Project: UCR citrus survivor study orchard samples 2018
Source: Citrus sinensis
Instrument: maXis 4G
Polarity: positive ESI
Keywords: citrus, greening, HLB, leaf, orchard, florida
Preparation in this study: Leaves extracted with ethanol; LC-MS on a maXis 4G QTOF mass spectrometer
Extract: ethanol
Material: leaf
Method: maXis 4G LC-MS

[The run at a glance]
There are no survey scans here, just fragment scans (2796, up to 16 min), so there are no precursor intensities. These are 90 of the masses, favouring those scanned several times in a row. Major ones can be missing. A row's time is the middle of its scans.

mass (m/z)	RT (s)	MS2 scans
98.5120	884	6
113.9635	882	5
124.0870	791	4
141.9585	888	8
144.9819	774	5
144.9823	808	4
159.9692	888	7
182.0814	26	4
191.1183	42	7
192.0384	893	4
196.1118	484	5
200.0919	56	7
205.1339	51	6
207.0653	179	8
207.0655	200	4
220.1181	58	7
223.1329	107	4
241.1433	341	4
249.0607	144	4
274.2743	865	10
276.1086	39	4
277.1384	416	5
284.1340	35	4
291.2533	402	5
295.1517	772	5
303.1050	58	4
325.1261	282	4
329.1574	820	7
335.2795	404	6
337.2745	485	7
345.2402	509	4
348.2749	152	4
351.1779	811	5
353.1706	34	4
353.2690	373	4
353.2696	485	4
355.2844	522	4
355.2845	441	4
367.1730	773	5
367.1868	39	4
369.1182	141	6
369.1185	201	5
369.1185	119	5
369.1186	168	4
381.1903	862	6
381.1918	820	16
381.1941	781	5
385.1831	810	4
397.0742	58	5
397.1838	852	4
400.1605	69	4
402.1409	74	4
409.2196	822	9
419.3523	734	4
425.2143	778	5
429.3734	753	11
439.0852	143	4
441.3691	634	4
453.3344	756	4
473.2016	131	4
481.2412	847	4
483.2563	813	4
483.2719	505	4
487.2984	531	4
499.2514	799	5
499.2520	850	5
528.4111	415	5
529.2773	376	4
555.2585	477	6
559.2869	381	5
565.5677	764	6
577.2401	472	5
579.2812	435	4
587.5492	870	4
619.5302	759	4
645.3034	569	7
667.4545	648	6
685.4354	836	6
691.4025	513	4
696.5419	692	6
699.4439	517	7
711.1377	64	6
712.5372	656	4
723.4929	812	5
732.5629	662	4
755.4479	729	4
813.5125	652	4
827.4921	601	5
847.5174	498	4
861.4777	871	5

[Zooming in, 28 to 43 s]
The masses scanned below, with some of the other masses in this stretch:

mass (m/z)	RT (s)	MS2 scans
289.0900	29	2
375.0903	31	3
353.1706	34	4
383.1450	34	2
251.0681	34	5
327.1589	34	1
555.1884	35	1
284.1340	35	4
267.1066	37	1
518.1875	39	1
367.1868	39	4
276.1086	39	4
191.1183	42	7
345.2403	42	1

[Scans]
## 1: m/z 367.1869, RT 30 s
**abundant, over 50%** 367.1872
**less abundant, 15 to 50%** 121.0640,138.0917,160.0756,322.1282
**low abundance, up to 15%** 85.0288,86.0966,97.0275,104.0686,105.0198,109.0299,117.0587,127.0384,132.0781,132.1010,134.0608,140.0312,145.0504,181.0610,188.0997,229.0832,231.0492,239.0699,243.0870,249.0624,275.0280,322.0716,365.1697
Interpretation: Likely formula C18H26N2O6 ([M+H]+, ion C18H27N2O6+). Confidence 0.89.
Annotated peaks: 85.0288: C4H5O2+; 86.0966: C5H12N+; 97.0275: C5H5O2+; 121.0640: C8H9O+; 127.0384: C6H7O3+; 132.1010: C6H14NO2+; 138.0917: C8H12NO+; 145.0504: C6H9O4+; 160.0756: C10H10NO+; 181.0610: C8H9N2O3+; 322.1282: C16H20NO6+; 367.1872: C18H27N2O6+ (precursor)
Candidates for C18H26N2O6 [M+H]+, with the chance of each: CN(C)CCc1c[nH]c2ccc(OC3OC(CO)C(O)C(O)C3O)cc12: 49%; CN(C)CCc1c[nH]c2cc(OC3OC(CO)C(O)C(O)C3O)ccc12: 15%; CN(C)CCc1c[nH]c2cccc(OC3(CO)OC(CO)C(O)C3O)c12: 4%; not listed: 32%

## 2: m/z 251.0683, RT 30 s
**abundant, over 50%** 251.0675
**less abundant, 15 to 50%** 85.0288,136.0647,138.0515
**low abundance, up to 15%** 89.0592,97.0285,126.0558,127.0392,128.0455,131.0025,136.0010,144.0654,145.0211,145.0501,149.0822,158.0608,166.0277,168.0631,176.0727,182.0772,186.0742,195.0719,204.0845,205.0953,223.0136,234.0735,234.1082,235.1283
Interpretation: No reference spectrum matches. Ranked ion formulas (unconfirmed): C9H16O6P+ 0.15. Small ions: 144.0654 C6H10NO3+, 127.0392 C6H7O3+, 126.0558 C6H8NO2+, 97.0285 C5H5O2+, 89.0592 C4H9O2+, 85.0288 C4H5O2+.

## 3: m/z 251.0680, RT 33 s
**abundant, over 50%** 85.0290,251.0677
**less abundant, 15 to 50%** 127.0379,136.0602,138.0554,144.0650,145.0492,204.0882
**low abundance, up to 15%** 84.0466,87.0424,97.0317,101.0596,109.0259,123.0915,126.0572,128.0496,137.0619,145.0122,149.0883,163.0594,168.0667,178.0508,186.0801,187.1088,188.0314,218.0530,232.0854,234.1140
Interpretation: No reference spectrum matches. No formula scored well. Small ions: 144.0650 C6H10NO3+, 138.0554 C7H8NO2+, 128.0496 C9H6N+, 123.0915 C7H11N2+, 85.0290 C4H5O2+.

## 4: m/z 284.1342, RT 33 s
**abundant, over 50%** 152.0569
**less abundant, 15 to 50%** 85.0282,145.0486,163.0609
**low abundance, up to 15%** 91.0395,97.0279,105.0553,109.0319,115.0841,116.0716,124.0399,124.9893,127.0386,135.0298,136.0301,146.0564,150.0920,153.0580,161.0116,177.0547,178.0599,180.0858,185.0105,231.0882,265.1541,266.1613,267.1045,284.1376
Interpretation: Best ion formula, uncertain: C10H22NO8+. This ion alone may not settle the call. Some main peaks are unassigned, so the spectrum may be mixed.

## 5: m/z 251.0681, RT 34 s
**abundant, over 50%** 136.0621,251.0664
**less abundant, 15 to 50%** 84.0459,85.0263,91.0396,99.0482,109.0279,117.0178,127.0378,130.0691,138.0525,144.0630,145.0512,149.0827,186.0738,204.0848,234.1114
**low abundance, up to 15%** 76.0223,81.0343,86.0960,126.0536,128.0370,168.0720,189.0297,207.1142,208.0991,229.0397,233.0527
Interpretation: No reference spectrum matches. No formula scored well. Small ions: 91.0396 C3H7O3+, 86.0960 C5H12N+, 81.0343 C5H5O+.

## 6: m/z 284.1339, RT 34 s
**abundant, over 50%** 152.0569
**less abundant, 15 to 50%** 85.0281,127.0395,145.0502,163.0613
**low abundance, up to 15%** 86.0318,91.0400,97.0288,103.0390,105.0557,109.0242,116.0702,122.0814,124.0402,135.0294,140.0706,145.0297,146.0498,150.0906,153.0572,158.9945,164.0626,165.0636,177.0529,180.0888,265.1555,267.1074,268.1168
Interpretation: Best ion formula, uncertain: C10H22NO8+. This ion alone may not settle the call. Some main peaks are unassigned, so the spectrum may be mixed.

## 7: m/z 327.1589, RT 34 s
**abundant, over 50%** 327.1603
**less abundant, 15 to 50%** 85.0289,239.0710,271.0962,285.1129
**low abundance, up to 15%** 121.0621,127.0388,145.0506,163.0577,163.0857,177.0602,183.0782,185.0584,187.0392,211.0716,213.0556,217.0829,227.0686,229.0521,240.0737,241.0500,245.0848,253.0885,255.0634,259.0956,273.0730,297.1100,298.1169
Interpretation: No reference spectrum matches. No formula scored well. Mass differences fit C3H6 to 285.1129, C4H8 to 271.0962, C5H8 to 259.0956. Small ions: 85.0289 C4H5O2+.

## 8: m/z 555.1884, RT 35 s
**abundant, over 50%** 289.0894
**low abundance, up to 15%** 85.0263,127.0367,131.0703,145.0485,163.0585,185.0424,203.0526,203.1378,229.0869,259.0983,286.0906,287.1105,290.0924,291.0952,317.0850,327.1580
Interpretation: Best ion formula, uncertain: C20H36NaO16+. Confidence 0.78.
Annotated peaks: 203.0526: C6H12NaO6+; 287.1105: C11H20NaO7+; 289.0894: C10H18NaO8+

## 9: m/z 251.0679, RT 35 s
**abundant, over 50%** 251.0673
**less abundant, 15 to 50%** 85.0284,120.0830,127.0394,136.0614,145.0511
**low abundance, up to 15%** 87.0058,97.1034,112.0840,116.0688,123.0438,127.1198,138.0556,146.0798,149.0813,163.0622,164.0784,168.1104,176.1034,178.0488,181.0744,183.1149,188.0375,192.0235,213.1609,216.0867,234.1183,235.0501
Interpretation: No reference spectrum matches. No formula scored well. Small ions: 138.0556 C7H8NO2+, 127.0394 C6H7O3+, 85.0284 C4H5O2+.

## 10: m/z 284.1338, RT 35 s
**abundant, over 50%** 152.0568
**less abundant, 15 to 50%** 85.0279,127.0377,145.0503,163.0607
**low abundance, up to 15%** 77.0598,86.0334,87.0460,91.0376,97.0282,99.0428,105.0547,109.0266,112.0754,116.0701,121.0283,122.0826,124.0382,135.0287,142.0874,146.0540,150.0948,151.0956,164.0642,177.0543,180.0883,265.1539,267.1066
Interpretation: Best ion formula, uncertain: C10H22NO8+. This ion alone may not settle the call.

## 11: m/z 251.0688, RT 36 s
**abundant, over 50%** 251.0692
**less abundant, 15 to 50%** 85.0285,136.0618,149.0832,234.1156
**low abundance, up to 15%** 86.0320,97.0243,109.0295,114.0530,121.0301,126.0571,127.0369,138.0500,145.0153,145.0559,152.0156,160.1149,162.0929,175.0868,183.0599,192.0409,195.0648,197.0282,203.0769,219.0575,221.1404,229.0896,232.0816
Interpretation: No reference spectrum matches. No formula scored well. Small ions: 85.0285 C4H5O2+.

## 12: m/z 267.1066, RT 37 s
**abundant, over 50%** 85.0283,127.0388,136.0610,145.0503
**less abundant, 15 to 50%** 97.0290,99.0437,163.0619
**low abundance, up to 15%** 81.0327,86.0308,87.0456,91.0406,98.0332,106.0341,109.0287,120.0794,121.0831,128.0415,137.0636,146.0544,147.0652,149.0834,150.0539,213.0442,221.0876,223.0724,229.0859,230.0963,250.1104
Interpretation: Best ion formula, uncertain: C10H19O8+. Confidence 0.57.
Annotated peaks: 81.0327: C5H5O+; 85.0283: C4H5O2+; 97.0290: C5H5O2+; 99.0437: C5H7O2+; 109.0287: C6H5O2+; 127.0388: C6H7O3+; 145.0503: C6H9O4+; 147.0652: C6H11O4+

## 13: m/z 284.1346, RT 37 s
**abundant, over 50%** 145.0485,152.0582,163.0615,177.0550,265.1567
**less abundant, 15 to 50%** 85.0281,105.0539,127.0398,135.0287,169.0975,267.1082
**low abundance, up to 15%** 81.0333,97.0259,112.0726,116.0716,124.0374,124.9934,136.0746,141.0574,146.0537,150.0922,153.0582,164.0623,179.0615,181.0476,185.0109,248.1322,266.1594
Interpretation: Ion formula C10H22NO8+; adduct and structure open. This scan alone may not settle the call. Some main peaks are unassigned, so the spectrum may be mixed.

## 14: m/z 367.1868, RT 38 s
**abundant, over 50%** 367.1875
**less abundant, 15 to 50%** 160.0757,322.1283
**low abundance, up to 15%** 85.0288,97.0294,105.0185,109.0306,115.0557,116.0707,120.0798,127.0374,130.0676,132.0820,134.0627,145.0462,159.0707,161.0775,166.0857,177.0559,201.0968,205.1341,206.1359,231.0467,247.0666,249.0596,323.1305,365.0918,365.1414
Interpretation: [M+H]+ of C18H26N2O6; a weak lead is CN(C)CCc1c[nH]c2ccc(OC3OC(CO)C(O)C(O)C3O)cc12 or something close to it. Confidence 0.52.
Annotated peaks: 85.0288: C4H5O2+; 160.0757: C10H10NO+; 322.1283: C16H20NO6+; 367.1875: C18H27N2O6+ (precursor)

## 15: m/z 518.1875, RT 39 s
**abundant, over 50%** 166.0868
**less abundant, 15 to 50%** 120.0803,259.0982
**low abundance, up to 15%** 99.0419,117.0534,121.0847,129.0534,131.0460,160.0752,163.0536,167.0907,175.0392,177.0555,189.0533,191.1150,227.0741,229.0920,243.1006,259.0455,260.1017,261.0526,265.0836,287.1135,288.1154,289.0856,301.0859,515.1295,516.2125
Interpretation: Best ion formula, uncertain: C22H32NO13+. Confidence 0.88.
Annotated peaks: 120.0803: C8H10N+; 166.0868: C9H12NO2+; 259.0455: C10H11O8+; 259.0982: C18H13NO+•

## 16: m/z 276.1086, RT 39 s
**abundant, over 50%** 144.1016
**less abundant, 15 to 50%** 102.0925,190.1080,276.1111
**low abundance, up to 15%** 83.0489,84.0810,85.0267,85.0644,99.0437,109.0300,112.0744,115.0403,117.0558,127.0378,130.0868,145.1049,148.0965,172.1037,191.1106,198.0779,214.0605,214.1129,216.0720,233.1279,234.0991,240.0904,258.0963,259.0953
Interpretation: Likely formula C11H17NO7 ([M+H]+, ion C11H18NO7+). Confidence 0.95.
Annotated peaks: 83.0489: C5H7O+; 84.0810: C5H10N+; 85.0644: C5H9O+; 99.0437: C5H7O2+; 144.1016: C7H14NO2+; 190.1080: C8H16NO4+; 258.0963: C11H16NO6+

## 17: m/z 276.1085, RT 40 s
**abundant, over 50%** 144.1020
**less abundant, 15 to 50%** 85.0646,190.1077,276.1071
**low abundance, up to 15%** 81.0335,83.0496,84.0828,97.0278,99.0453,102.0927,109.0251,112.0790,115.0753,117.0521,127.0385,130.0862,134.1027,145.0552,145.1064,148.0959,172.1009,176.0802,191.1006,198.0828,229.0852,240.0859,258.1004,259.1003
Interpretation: Likely formula C11H17NO7 ([M+H]+, ion C11H18NO7+). Confidence 0.93. Class: Carboxylic acids and derivatives.
Annotated peaks: 83.0496: C5H7O+; 85.0646: C5H9O+; 97.0278: C5H5O2+; 127.0385: C6H7O3+; 130.0862: C6H12NO2+; 144.1020: C7H14NO2+; 148.0959: C6H14NO3+; 190.1077: C8H16NO4+; 276.1071: C11H18NO7+ (precursor)

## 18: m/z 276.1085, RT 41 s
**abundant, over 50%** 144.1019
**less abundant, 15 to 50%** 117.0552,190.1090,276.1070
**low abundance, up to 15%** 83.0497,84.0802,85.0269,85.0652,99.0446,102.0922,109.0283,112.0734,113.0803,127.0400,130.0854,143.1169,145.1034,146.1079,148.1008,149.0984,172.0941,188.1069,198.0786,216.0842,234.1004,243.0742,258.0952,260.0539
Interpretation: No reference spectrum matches. No formula scored well. Mass differences fit C3H2O3 to 190.1090. Small ions: 144.1019 C7H14NO2+, 117.0552 C5H9O3+, 99.0446 C5H7O2+, 83.0497 C5H7O+.

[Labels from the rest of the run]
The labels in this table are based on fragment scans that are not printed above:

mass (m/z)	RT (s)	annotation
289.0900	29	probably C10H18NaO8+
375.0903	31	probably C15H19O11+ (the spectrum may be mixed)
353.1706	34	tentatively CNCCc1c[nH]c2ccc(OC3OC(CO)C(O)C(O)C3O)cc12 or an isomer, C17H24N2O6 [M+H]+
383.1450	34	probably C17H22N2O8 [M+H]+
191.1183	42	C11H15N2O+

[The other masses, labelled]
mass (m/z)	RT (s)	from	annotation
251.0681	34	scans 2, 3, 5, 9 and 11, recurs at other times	unlabelled (perhaps background, or a peak's tail)
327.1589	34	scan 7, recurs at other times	unlabelled (perhaps background, or a peak's tail)
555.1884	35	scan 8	tentatively C20H36NaO16+
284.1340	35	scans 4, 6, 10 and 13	tentatively C10H22NO8+ (the spectrum may be mixed)
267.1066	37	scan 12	tentatively C10H19O8+
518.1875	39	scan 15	tentatively C22H32NO13+
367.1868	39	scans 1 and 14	tentatively CN(C)CCc1c[nH]c2ccc(OC3OC(CO)C(O)C(O)C3O)cc12 or an isomer, C18H26N2O6 [M+H]+
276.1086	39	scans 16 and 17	probably C11H17NO7 [M+H]+
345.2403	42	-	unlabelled